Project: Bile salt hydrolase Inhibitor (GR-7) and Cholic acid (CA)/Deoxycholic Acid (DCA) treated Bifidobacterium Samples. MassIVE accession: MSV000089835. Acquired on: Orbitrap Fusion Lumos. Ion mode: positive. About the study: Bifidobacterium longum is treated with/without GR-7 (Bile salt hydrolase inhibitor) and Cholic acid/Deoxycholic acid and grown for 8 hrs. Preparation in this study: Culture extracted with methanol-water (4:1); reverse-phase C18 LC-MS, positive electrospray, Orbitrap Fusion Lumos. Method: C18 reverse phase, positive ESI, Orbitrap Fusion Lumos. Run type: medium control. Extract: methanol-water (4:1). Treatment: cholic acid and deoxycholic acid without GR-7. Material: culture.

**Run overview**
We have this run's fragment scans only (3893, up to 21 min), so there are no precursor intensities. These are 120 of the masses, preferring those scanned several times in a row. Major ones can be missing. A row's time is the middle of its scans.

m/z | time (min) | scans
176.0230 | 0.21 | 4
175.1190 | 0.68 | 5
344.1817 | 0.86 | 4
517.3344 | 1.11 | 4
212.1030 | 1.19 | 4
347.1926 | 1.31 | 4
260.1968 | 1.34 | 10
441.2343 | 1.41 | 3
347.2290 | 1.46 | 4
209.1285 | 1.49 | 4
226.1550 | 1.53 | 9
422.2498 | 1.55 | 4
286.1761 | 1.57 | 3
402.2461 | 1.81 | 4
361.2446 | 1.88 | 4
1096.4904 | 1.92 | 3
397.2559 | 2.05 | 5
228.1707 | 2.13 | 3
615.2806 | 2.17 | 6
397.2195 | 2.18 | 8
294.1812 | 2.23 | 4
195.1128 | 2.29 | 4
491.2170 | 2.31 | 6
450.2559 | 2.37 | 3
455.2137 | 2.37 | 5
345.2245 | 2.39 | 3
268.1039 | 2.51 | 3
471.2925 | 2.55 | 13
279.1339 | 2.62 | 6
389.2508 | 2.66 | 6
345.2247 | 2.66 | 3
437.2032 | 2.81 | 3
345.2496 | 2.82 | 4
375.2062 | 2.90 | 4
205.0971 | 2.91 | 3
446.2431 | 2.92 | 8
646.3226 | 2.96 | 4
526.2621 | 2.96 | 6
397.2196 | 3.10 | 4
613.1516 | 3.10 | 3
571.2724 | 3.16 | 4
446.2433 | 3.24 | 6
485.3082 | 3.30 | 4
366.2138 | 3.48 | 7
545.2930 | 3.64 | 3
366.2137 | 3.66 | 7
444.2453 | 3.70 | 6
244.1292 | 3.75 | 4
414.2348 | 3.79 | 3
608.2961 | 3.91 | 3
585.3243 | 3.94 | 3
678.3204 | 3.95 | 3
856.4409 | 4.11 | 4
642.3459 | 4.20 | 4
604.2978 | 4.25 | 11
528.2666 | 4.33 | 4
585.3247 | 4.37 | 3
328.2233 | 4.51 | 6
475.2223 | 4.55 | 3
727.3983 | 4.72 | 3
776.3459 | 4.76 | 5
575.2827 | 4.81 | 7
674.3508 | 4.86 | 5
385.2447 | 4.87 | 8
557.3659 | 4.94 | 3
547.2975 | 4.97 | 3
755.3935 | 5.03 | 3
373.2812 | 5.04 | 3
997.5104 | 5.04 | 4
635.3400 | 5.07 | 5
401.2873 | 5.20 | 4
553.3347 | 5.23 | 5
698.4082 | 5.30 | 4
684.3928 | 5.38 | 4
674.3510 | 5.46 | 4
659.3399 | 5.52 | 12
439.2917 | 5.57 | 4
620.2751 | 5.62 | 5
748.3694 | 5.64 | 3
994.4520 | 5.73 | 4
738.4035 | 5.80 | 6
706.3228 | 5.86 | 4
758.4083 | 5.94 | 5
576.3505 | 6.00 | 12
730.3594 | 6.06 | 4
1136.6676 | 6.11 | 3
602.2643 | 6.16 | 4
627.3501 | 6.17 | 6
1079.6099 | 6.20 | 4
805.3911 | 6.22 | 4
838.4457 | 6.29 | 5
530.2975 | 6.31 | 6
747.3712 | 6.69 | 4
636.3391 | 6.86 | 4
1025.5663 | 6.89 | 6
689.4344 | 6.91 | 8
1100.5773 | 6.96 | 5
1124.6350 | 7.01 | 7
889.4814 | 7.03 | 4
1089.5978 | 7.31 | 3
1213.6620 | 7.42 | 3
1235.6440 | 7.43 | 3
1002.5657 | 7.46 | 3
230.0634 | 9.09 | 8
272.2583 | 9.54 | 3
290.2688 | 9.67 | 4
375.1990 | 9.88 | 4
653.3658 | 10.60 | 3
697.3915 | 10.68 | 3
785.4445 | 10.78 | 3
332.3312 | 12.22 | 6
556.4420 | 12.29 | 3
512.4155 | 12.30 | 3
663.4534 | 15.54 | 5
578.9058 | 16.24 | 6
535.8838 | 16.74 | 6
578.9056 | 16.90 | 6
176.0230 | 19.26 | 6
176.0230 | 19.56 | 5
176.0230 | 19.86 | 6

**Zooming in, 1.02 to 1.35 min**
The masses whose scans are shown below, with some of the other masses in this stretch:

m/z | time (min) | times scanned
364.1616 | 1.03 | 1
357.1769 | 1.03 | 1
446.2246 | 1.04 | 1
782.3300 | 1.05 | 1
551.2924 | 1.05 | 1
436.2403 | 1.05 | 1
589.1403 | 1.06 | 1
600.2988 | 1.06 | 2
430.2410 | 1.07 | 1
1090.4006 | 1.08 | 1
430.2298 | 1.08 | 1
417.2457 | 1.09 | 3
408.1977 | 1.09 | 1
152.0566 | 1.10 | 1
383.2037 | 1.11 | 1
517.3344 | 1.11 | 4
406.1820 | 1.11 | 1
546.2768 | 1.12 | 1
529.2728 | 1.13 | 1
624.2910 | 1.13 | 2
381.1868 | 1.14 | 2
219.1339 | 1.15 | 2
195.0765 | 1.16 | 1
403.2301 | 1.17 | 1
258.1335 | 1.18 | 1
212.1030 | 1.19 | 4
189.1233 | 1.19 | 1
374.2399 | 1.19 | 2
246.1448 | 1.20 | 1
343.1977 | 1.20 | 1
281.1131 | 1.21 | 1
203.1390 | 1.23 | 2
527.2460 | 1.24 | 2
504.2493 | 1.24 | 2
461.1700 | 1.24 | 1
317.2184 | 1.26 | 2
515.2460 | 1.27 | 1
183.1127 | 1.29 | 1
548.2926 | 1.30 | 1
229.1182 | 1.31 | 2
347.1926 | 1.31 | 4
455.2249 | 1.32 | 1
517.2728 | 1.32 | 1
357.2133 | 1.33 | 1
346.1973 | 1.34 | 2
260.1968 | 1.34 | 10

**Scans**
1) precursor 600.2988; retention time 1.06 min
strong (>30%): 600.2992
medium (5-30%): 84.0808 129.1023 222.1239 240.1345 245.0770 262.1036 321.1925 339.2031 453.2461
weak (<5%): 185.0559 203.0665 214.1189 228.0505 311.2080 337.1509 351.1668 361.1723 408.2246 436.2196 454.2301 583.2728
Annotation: Ion C25H42N7O10+, likely [M+H]+ of C25H41N7O10; structure open. Confidence 0.99. Likely class: Peptidomimetics.
Peak formulas, by exact mass:
  84.0808 C5H10N+
  129.1023 C6H13N2O+
  214.1189 C9H16N3O3+
  222.1239 C11H16N3O2+
  240.1345 C11H18N3O3+
  311.2080 C15H27N4O3+
  321.1925 C16H25N4O3+
  337.1509 C15H21N4O5+
  339.2031 C16H27N4O4+
  351.1668 C16H23N4O5+
  361.1723 C14H25N4O7+
  408.2246 C19H30N5O5+
  453.2461 C20H33N6O6+
  454.2301 C20H32N5O7+
  583.2728 C25H39N6O10+
  600.2992 C25H42N7O10+ (precursor)
Structure candidates for C25H41N7O10 [M+H]+, most likely first:
  0.13 CC(C)C(NC(=O)C(CCCCN)NC(=O)C1CCC(=O)N1)C(=O)NC(CC(N)=O)C(=O)NC(CCC(=O)O)C(=O)O (in silico)
  0.87 other

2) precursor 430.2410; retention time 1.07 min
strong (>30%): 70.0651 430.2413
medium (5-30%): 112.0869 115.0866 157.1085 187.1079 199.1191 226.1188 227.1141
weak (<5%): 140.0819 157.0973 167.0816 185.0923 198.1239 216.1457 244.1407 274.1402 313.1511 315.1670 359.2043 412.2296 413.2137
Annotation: Ion C17H32N7O6+, likely [M+H]+ of C17H31N7O6; structure open. Confidence 0.99. Likely class: Polypeptides.
Peak formulas, by exact mass:
  70.0651 C4H8N+
  112.0869 C5H10N3+
  115.0866 C5H11N2O+
  140.0819 C6H10N3O+
  157.0973 C7H13N2O2+
  157.1085 C6H13N4O+
  167.0816 C8H11N2O2+
  185.0923 C8H13N2O3+
  187.1079 C8H15N2O3+
  198.1239 C9H16N3O2+
  199.1191 C8H15N4O2+
  216.1457 C8H18N5O2+
  226.1188 C10H16N3O3+
  227.1141 C9H15N4O3+
  244.1407 C9H18N5O3+
  274.1402 C11H20N3O5+
  313.1511 C13H21N4O5+
  412.2296 C17H30N7O5+
  413.2137 C17H29N6O6+
  430.2413 C17H32N7O6+ (precursor)

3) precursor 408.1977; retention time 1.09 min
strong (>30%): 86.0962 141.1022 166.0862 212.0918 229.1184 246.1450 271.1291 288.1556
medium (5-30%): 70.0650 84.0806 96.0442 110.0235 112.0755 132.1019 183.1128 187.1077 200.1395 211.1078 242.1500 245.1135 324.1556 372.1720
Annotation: Ion C16H30N3O9+, likely [M+H]+ of C16H29N3O9; structure open. Confidence 0.98.
Peak formulas, by exact mass:
  70.0650 C4H8N+
  84.0806 C5H10N+
  86.0962 C5H12N+
  96.0442 C5H6NO+
  110.0235 C5H4NO2+
  112.0755 C6H10NO+
  132.1019 C6H14NO2+
  141.1022 C7H13N2O+
  166.0862 C9H12NO2+
  183.1128 C9H15N2O2+
  187.1077 C8H15N2O3+
  200.1395 C9H18N3O2+
  211.1078 C10H15N2O3+
  212.0918 C10H14NO4+
  229.1184 C10H17N2O4+
  242.1500 C11H20N3O3+
  245.1135 C10H17N2O5+
  246.1450 C10H20N3O4+
  271.1291 C12H19N2O5+
  288.1556 C12H22N3O5+
  324.1556 C15H22N3O5+
Structure candidates for C16H29N3O9 [M+H]+, most likely first:
  0.11 CC(C)CC(NC(=O)C(N)CC(=O)NC1OC(CO)C(O)C(O)C1O)C(=O)O (in silico)
  0.04 CCC(C)C(NC(=O)C(N)CC(=O)NC1OC(CO)C(O)C(O)C1O)C(=O)O (in silico)
  0.85 other

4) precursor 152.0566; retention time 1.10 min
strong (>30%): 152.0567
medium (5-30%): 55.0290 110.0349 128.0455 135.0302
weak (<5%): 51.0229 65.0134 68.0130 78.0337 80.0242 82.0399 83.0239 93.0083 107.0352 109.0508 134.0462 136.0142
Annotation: Composition C5H6N5O+; not identified further. Confidence 1.00. Likely class: Imidazopyrimidines.
Peak formulas, by exact mass:
  55.0290 C2H3N2+
  65.0134 C3HN2+
  80.0242 C3H2N3+
  82.0399 C3H4N3+
  93.0083 C4HN2O+
  107.0352 C4H3N4+
  109.0508 C4H5N4+
  110.0349 C4H4N3O+
  134.0462 C5H4N5+
  135.0302 C5H3N4O+
  152.0567 C5H6N5O+ (precursor)

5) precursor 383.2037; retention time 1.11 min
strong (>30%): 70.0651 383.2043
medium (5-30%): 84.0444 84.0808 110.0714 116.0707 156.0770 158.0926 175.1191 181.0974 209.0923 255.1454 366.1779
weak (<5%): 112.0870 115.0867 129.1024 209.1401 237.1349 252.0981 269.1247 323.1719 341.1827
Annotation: Ion C16H27N6O5+, likely [M+H]+ of C16H26N6O5; structure open. Confidence 0.97. Likely class: Polypeptides.
Peak formulas, by exact mass:
  70.0651 C4H8N+
  84.0444 C4H6NO+
  84.0808 C5H10N+
  110.0714 C5H8N3+
  112.0870 C5H10N3+
  115.0867 C5H11N2O+
  116.0707 C5H10NO2+
  129.1024 C6H13N2O+
  156.0770 C6H10N3O2+
  158.0926 C6H12N3O2+
  175.1191 C6H15N4O2+
  181.0974 C9H13N2O2+
  209.0923 C10H13N2O3+
  209.1401 C10H17N4O+
  237.1349 C11H17N4O2+
  252.0981 C11H14N3O4+
  255.1454 C11H19N4O3+
  269.1247 C11H17N4O4+
  323.1719 C15H23N4O4+
  366.1779 C16H24N5O5+
  383.2043 C16H27N6O5+ (precursor)
Structure candidates for C16H26N6O5 [M+H]+, most likely first:
  0.47 PyroGlu-Pro-Arg, NC(N)=NCCCC(NC(=O)C1CCCN1C(=O)C1CCC(=O)N1)C(=O)O
  0.53 other

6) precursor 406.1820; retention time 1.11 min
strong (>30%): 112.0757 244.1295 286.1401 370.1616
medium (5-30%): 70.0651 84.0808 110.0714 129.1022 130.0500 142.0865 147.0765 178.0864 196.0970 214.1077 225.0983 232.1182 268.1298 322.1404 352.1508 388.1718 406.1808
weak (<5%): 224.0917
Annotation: Neutral losses: H2O to 388.1718, 2 H2O to 370.1616, 3 H2O to 352.1508, C6H10O5 to 244.1295. Low-mass fragments fit 147.0765 C5H11N2O3+, 142.0865 C7H12NO2+, 130.0500 C5H8NO3+, 129.1022 C6H13N2O+, 112.0757 C6H10NO+, 110.0714 C5H8N3+, 84.0808 C5H10N+, 70.0651 C4H8N+. Often a marker: 84.0808 (lysine or pipecolate immonium), 70.0651 (proline immonium); isomers are possible.

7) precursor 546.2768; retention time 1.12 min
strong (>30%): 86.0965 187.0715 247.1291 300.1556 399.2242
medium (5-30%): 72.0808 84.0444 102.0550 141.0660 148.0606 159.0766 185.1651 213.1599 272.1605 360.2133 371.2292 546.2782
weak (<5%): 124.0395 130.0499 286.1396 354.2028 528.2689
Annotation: Ion C23H40N5O10+, likely [M+H]+ of C23H39N5O10; structure open. Confidence 0.96. Likely class: Carboxylic acids and derivatives.
Peak formulas, by exact mass:
  72.0808 C4H10N+
  84.0444 C4H6NO+
  86.0965 C5H12N+
  102.0550 C4H8NO2+
  141.0660 C6H9N2O2+
  148.0606 C5H10NO4+
  159.0766 C6H11N2O3+
  185.1651 C10H21N2O+
  187.0715 C7H11N2O4+
  213.1599 C11H21N2O2+
  247.1291 C10H19N2O5+
  272.1605 C12H22N3O4+
  300.1556 C13H22N3O5+
  360.2133 C16H30N3O6+
  371.2292 C17H31N4O5+
  399.2242 C18H31N4O6+
  546.2782 C23H40N5O10+ (precursor)
Structure candidates for C23H39N5O10 [M+H]+, most likely first:
  0.13 CCC(C)C(NC(=O)C(CCC(=O)O)NC(=O)CN)C(=O)NC(C(=O)NC(CCC(=O)O)C(=O)O)C(C)C (in silico)
  0.87 other

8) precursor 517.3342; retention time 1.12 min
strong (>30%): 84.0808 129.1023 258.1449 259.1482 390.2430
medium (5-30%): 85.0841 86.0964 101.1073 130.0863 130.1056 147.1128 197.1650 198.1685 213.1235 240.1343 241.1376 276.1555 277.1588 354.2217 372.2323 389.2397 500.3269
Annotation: Ion C23H45N6O7+, likely [M+H]+ of C23H44N6O7; structure open. Confidence 0.93. Likely class: Polypeptides.
Peak formulas, by exact mass:
  84.0808 C5H10N+
  86.0964 C5H12N+
  101.1073 C5H13N2+
  129.1023 C6H13N2O+
  130.0863 C6H12NO2+
  147.1128 C6H15N2O2+
  197.1650 C11H21N2O+
  213.1235 C10H17N2O3+
  240.1343 C11H18N3O3+
  258.1449 C11H20N3O4+
  276.1555 C11H22N3O5+
  389.2397 C17H33N4O6+

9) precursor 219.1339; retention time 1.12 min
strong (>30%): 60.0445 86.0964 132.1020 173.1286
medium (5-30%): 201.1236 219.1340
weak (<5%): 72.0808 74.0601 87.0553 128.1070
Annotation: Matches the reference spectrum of Serylleucine. Formula C9H18N2O4, ion [M+H]+, structure CC(C)CC(NC(=O)C(N)CO)C(=O)O. Isomers are not excluded. Class: Carboxylic acids and derivatives.
Peak formulas, by exact mass:
  60.0445 C2H6NO+
  72.0808 C4H10N+
  74.0601 C3H8NO+
  86.0964 C5H12N+
  87.0553 C3H7N2O+
  128.1070 C7H14NO+
  132.1020 C6H14NO2+
  173.1286 C8H17N2O2+
  201.1236 C9H17N2O3+
  219.1340 C9H19N2O4+ (precursor)

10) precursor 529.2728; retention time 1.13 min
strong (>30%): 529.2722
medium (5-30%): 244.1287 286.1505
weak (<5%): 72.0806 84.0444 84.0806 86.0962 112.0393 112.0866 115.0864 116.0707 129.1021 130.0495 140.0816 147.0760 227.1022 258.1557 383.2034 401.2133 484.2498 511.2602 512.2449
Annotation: Best ion formula, uncertain: C21H37N8O8+. Confidence 0.61.
Peak formulas, by exact mass:
  72.0806 C4H10N+
  84.0444 C4H6NO+
  84.0806 C5H10N+
  86.0962 C5H12N+
  112.0393 C5H6NO2+
  112.0866 C5H10N3+
  115.0864 C5H11N2O+
  116.0707 C5H10NO2+
  129.1021 C6H13N2O+
  130.0495 C5H8NO3+
  140.0816 C6H10N3O+
  147.0760 C5H11N2O3+
  227.1022 C10H15N2O4+
  244.1287 C10H18N3O4+
  258.1557 C10H20N5O3+
  286.1505 C11H20N5O4+
  383.2034 C16H27N6O5+
  401.2133 C16H29N6O6+
  484.2498 C20H34N7O7+
  512.2449 C21H34N7O8+
  529.2722 C21H37N8O8+ (precursor)

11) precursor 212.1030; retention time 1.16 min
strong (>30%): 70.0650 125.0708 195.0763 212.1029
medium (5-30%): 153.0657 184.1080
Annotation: Ion C9H14N3O3+, likely [M+H]+ of C9H13N3O3; structure open. Confidence 0.98. Likely class: Carboxylic acids and derivatives.
Peak formulas, by exact mass:
  70.0650 C4H8N+
  125.0708 C6H9N2O+
  153.0657 C7H9N2O2+
  184.1080 C8H14N3O2+
  195.0763 C9H11N2O3+
  212.1029 C9H14N3O3+ (precursor)
Structure candidates for C9H13N3O3 [M+H]+, most likely first:
  0.12 NC(=O)CC1NC(=O)C2CCCN2C1=O (in silico)
  0.88 other

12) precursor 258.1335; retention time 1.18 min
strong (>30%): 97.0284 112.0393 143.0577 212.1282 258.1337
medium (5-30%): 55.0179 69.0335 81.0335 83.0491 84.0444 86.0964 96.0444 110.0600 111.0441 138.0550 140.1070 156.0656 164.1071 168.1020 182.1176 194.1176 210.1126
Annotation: Composition C12H20NO5+; not identified further. Confidence 0.99. Likely class: Carboxylic acids and derivatives.
Peak formulas, by exact mass:
  55.0179 C3H3O+
  69.0335 C4H5O+
  81.0335 C5H5O+
  83.0491 C5H7O+
  84.0444 C4H6NO+
  86.0964 C5H12N+
  96.0444 C5H6NO+
  97.0284 C5H5O2+
  110.0600 C6H8NO+
  111.0441 C6H7O2+
  112.0393 C5H6NO2+
  138.0550 C7H8NO2+
  140.1070 C8H14NO+
  156.0656 C7H10NO3+
  164.1071 C10H14NO+
  168.1020 C9H14NO2+
  182.1176 C10H16NO2+
  194.1176 C11H16NO2+
  210.1126 C11H16NO3+
  212.1282 C11H18NO3+
  258.1337 C12H20NO5+ (precursor)

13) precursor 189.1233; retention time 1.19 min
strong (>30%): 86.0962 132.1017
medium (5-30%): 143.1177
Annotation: Ion C8H17N2O3+, likely [M+H]+ of C8H16N2O3; structure open. Confidence 0.98. Likely class: Carboxylic acids and derivatives.
Peak formulas, by exact mass:
  86.0962 C5H12N+
  132.1017 C6H14NO2+
  143.1177 C7H15N2O+
Structure candidates for C8H16N2O3 [M+H]+, most likely first:
  0.16 Gly-Ile, CCC(C)C(NC(=O)CN)C(=O)O
  0.12 Gly-Leu, CC(C)CC(NC(=O)CN)C(=O)O
  0.72 other

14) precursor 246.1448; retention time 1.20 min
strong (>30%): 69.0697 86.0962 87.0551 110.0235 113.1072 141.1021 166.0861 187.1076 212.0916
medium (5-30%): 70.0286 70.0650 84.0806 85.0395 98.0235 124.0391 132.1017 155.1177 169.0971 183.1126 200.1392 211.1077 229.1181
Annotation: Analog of aspartylleucine (CC(C)CC(NC(=O)C(N)CC(=O)O)C(=O)O); mass difference -0.9840, +HN -O. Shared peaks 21, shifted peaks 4. Ion C10H20N3O4+, neutral C10H19N3O4. The formula is firmer than the structure.
Peak formulas, by exact mass:
  69.0697 C5H9+
  70.0286 C3H4NO+
  70.0650 C4H8N+
  84.0806 C5H10N+
  85.0395 C3H5N2O+
  86.0962 C5H12N+
  87.0551 C3H7N2O+
  98.0235 C4H4NO2+
  110.0235 C5H4NO2+
  113.1072 C6H13N2+
  124.0391 C6H6NO2+
  132.1017 C6H14NO2+
  141.1021 C7H13N2O+
  155.1177 C8H15N2O+
  166.0861 C9H12NO2+
  169.0971 C8H13N2O2+
  183.1126 C9H15N2O2+
  187.1076 C8H15N2O3+
  200.1392 C9H18N3O2+
  211.1077 C10H15N2O3+
  229.1181 C10H17N2O4+

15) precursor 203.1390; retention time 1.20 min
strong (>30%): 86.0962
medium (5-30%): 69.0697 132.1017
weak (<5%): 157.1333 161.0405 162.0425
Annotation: Composition C9H19N2O3+; not identified further. Confidence 1.00. Likely class: Carboxylic acids and derivatives. May be an in-source fragment.
Peak formulas, by exact mass:
  69.0697 C5H9+
  86.0962 C5H12N+
  132.1017 C6H14NO2+

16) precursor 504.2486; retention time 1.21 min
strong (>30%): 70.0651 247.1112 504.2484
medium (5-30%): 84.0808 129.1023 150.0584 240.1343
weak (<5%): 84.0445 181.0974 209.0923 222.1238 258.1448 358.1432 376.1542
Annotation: Ion C21H38N5O7S+, likely [M+H]+ of C21H37N5O7S; structure open. Confidence 1.00. Likely class: Polypeptides.
Peak formulas, by exact mass:
  70.0651 C4H8N+
  84.0808 C5H10N+
  129.1023 C6H13N2O+
  150.0584 C5H12NO2S+
  209.0923 C10H13N2O3+
  240.1343 C11H18N3O3+
  258.1448 C11H20N3O4+
  358.1432 C15H24N3O5S+
  376.1542 C15H26N3O6S+
  504.2484 C21H38N5O7S+ (precursor)
Structure candidates for C21H37N5O7S [M+H]+, most likely first:
  0.22 CSCCC(NC(=O)C1CCCN1C(=O)C(CCC(=O)O)NC(=O)C(N)CCCCN)C(=O)O (in silico)
  0.78 other

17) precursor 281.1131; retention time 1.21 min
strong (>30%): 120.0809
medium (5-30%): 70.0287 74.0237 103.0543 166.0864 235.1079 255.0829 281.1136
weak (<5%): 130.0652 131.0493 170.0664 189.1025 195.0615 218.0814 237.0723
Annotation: Formula C13H16N2O5, ion [M+H]+. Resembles Asp-Phe (NC(CC(=O)O)C(=O)NC(Cc1ccccc1)C(=O)O) but not peak for peak; possibly an isomer. Class: Carboxylic acids and derivatives.
Peak formulas, by exact mass:
  70.0287 C3H4NO+
  103.0543 C8H7+
  120.0809 C8H10N+
  130.0652 C9H8N+
  131.0493 C9H7O+
  166.0864 C9H12NO2+
  235.1079 C12H15N2O3+
  281.1136 C13H17N2O5+ (precursor)

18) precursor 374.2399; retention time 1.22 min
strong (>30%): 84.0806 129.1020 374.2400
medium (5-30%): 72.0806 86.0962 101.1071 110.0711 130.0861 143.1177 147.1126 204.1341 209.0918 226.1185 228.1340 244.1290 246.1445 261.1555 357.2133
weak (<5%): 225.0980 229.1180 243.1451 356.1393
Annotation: Ion C16H32N5O5+, likely [M+H]+ of C16H31N5O5; structure open. Confidence 0.96. Likely class: Polypeptides.
Peak formulas, by exact mass:
  72.0806 C4H10N+
  84.0806 C5H10N+
  86.0962 C5H12N+
  101.1071 C5H13N2+
  110.0711 C5H8N3+
  129.1020 C6H13N2O+
  130.0861 C6H12NO2+
  143.1177 C7H15N2O+
  147.1126 C6H15N2O2+
  204.1341 C8H18N3O3+
  226.1185 C10H16N3O3+
  228.1340 C10H18N3O3+
  229.1180 C10H17N2O4+
  243.1451 C10H19N4O3+
  244.1290 C10H18N3O4+
  246.1445 C10H20N3O4+
  261.1555 C10H21N4O4+
  357.2133 C16H29N4O5+
  374.2400 C16H32N5O5+ (precursor)

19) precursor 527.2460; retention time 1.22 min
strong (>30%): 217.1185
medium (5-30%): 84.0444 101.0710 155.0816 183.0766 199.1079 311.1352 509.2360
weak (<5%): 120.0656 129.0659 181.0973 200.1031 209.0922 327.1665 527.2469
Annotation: Ion C22H35N6O9+, likely [M+H]+ of C22H34N6O9; structure open. Confidence 0.99. Likely class: Polypeptides.
Peak formulas, by exact mass:
  84.0444 C4H6NO+
  101.0710 C4H9N2O+
  155.0816 C7H11N2O2+
  183.0766 C8H11N2O3+
  199.1079 C9H15N2O3+
  311.1352 C13H19N4O5+
  509.2360 C22H33N6O8+
  527.2469 C22H35N6O9+ (precursor)
Structure candidates for C22H34N6O9 [M+H]+, most likely first:
  0.18 CC(NC(=O)C1CCC(=O)N1)C(=O)NC(CCC(N)=O)C(=O)N1CCCC1C(=O)NC(C(=O)O)C(C)O (in silico)
  0.82 other

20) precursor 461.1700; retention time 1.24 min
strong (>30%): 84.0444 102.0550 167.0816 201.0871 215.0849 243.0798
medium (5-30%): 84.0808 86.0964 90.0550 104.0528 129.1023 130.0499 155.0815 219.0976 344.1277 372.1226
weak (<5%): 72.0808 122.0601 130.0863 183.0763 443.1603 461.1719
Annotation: Ion C18H29N4O8S+, likely [M+H]+ of C18H28N4O8S; structure open. Confidence 0.96. Likely class: Polypeptides.
Peak formulas, by exact mass:
  84.0444 C4H6NO+
  84.0808 C5H10N+
  86.0964 C5H12N+
  90.0550 C3H8NO2+
  102.0550 C4H8NO2+
  104.0528 C4H10NS+
  129.1023 C6H13N2O+
  130.0499 C5H8NO3+
  155.0815 C7H11N2O2+
  167.0816 C8H11N2O2+
  201.0871 C8H13N2O4+
  219.0976 C8H15N2O5+
  344.1277 C14H22N3O5S+
  372.1226 C15H22N3O6S+
  461.1719 C18H29N4O8S+ (precursor)
Structure candidates, most likely first:
  0.17 CSCCC(NC(=O)C1CCC(=O)N1)C(=O)NC(CCC(=O)O)C(=O)NC(C)C(=O)O as [M+H]+ (in silico)
  0.03 CSCCC(NC(=O)C(N)CCC(=O)O)C(=O)NC(CCC(=O)O)C(=O)NC(C)C(=O)O as [M+H-H2O]+ (in silico)
  0.80 other

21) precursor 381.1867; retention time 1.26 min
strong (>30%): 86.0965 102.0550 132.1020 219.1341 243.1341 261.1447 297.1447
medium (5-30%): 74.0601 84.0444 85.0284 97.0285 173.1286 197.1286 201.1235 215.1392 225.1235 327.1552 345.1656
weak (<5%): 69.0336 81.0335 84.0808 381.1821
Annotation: Ion C15H29N2O9+, likely [M+H]+ of C15H28N2O9; structure open. Confidence 0.89. Likely class: Carboxylic acids and derivatives.
Peak formulas, by exact mass:
  69.0336 C4H5O+
  74.0601 C3H8NO+
  81.0335 C5H5O+
  84.0444 C4H6NO+
  85.0284 C4H5O2+
  86.0965 C5H12N+
  97.0285 C5H5O2+
  102.0550 C4H8NO2+
  132.1020 C6H14NO2+
  173.1286 C8H17N2O2+
  197.1286 C10H17N2O2+
  201.1235 C9H17N2O3+
  215.1392 C10H19N2O3+
  219.1341 C9H19N2O4+
  243.1341 C11H19N2O4+
  261.1447 C11H21N2O5+
  297.1447 C14H21N2O5+
  327.1552 C15H23N2O6+
  345.1656 C15H25N2O7+
  381.1821 C15H29N2O9+ (precursor)

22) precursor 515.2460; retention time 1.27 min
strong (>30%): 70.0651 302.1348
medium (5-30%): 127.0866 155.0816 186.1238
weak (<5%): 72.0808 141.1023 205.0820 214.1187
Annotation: Ion C21H35N6O9+, likely [M+H]+ of C21H34N6O9; structure open. Confidence 0.99. Likely class: Carboxylic acids and derivatives.
Peak formulas, by exact mass:
  70.0651 C4H8N+
  127.0866 C6H11N2O+
  155.0816 C7H11N2O2+
  186.1238 C8H16N3O2+
  302.1348 C12H20N3O6+
Structure candidates for C21H34N6O9 [M+H]+, most likely first:
  0.21 CC(C)C(NC(=O)C(N)CC(N)=O)C(=O)N1CCCC1C(=O)NCC(=O)NC(CCC(=O)O)C(=O)O (in silico)
  0.79 other

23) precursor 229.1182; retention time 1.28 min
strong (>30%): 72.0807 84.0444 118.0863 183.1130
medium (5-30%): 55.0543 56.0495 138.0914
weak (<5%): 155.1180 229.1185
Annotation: Composition C10H17N2O4+; not identified further. Confidence 1.00. Likely class: Carboxylic acids and derivatives.
Peak formulas, by exact mass:
  55.0543 C4H7+
  56.0495 C3H6N+
  72.0807 C4H10N+
  84.0444 C4H6NO+
  118.0863 C5H12NO2+
  138.0914 C8H12NO+
  155.1180 C8H15N2O+
  183.1130 C9H15N2O2+
  229.1185 C10H17N2O4+ (precursor)

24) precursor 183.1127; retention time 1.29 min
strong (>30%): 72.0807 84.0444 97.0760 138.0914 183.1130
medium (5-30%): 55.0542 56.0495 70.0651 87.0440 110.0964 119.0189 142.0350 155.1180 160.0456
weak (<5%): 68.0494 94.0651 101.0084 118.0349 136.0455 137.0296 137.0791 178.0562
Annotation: Composition C9H15N2O2+; not identified further. May be an in-source fragment. Confidence 0.93.
Peak formulas, by exact mass:
  55.0542 C4H7+
  56.0495 C3H6N+
  70.0651 C4H8N+
  72.0807 C4H10N+
  84.0444 C4H6NO+
  87.0440 C4H7O2+
  97.0760 C5H9N2+
  110.0964 C7H12N+
  138.0914 C8H12NO+
  155.1180 C8H15N2O+
  183.1130 C9H15N2O2+ (precursor)

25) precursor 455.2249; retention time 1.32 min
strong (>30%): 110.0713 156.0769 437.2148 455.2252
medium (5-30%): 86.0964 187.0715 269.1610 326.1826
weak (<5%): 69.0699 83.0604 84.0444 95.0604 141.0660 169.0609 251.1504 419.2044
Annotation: Ion C19H31N6O7+, likely [M+H]+ of C19H30N6O7; structure open. Confidence 0.99. Likely class: Polypeptides.
Peak formulas, by exact mass:
  84.0444 C4H6NO+
  86.0964 C5H12N+
  110.0713 C5H8N3+
  156.0769 C6H10N3O2+
  187.0715 C7H11N2O4+
  269.1610 C12H21N4O3+
  326.1826 C14H24N5O4+
  437.2148 C19H29N6O6+
  455.2252 C19H31N6O7+ (precursor)
Structure candidates for C19H30N6O7 [M+H]+, most likely first:
  0.12 CCC(C)C(NC(=O)CNC(=O)C(N)CCC(=O)O)C(=O)NC(Cc1cnc[nH]1)C(=O)O (in silico)
  0.04 CC(C)CC(NC(=O)CNC(=O)C(N)CCC(=O)O)C(=O)NC(Cc1cnc[nH]1)C(=O)O (in silico)
  0.84 other

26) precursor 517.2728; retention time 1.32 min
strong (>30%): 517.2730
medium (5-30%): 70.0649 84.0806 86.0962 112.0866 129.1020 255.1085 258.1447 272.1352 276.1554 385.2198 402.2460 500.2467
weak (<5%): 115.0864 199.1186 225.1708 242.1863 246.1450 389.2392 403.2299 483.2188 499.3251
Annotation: Ion C20H37N8O8+, likely [M+H]+ of C20H36N8O8; structure open. Confidence 0.75.
Peak formulas, by exact mass:
  70.0649 C4H8N+
  84.0806 C5H10N+
  86.0962 C5H12N+
  112.0866 C5H10N3+
  115.0864 C5H11N2O+
  129.1020 C6H13N2O+
  199.1186 C8H15N4O2+
  225.1708 C11H21N4O+
  242.1863 C12H24N3O2+
  255.1085 C10H15N4O4+
  258.1447 C11H20N3O4+
  272.1352 C10H18N5O4+
  276.1554 C11H22N3O5+
  385.2198 C16H29N6O5+
  389.2392 C17H33N4O6+
  402.2460 C16H32N7O5+
  403.2299 C16H31N6O6+
  500.2467 C20H34N7O8+
  517.2730 C20H37N8O8+ (precursor)

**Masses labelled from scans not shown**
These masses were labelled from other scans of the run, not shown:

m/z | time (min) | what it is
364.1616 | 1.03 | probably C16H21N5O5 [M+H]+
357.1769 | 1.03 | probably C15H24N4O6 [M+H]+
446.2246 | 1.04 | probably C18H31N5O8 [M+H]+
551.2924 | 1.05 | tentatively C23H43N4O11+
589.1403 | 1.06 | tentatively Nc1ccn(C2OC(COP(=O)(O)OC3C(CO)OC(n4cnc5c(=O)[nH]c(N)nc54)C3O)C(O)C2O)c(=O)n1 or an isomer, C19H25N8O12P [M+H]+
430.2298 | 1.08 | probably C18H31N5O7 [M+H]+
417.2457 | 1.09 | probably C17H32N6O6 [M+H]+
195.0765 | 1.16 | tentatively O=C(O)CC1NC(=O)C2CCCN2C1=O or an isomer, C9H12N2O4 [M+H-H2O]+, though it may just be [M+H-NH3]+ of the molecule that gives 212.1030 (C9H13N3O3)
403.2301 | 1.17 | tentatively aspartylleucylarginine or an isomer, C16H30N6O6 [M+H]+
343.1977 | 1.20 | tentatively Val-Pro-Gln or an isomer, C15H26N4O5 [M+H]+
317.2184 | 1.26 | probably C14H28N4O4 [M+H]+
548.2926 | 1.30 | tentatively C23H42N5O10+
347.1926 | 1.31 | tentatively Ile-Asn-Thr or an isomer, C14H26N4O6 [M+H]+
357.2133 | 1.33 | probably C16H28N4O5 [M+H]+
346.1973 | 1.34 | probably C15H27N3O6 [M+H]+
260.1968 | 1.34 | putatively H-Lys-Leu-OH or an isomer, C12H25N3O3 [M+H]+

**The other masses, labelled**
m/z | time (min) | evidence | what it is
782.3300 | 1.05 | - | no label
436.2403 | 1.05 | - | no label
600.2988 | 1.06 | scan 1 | probably C25H41N7O10 [M+H]+
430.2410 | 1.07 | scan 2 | probably C17H31N7O6 [M+H]+
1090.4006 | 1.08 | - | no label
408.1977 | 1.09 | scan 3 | probably C16H29N3O9 [M+H]+
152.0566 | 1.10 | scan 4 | C5H6N5O+
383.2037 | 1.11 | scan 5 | probably C16H26N6O5 [M+H]+
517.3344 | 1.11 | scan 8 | probably C23H44N6O7 [M+H]+
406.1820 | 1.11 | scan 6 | no label
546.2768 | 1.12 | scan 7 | probably C23H39N5O10 [M+H]+
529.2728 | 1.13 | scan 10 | tentatively C21H37N8O8+
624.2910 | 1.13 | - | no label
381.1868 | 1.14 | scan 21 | probably C15H28N2O9 [M+H]+
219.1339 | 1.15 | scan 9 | putatively Serylleucine or an isomer, C9H18N2O4 [M+H]+
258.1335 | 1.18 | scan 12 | C12H20NO5+
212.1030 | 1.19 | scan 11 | probably C9H13N3O3 [M+H]+
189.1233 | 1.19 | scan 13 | probably C8H16N2O3 [M+H]+
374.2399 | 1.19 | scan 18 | probably C16H31N5O5 [M+H]+
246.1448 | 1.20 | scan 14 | C10H20N3O4+
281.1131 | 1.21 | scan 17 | tentatively Asp-Phe or an isomer, C13H16N2O5 [M+H]+
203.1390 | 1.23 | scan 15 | C9H19N2O3+
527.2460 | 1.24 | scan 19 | probably C22H34N6O9 [M+H]+
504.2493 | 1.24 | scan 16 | probably C21H37N5O7S [M+H]+
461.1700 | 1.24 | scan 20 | probably C18H28N4O8S [M+H]+
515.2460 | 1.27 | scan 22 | probably C21H34N6O9 [M+H]+
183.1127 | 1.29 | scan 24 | C9H15N2O2+
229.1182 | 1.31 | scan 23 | C10H17N2O4+
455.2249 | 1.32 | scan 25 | probably C19H30N6O7 [M+H]+
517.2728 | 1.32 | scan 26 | probably C20H36N8O8 [M+H]+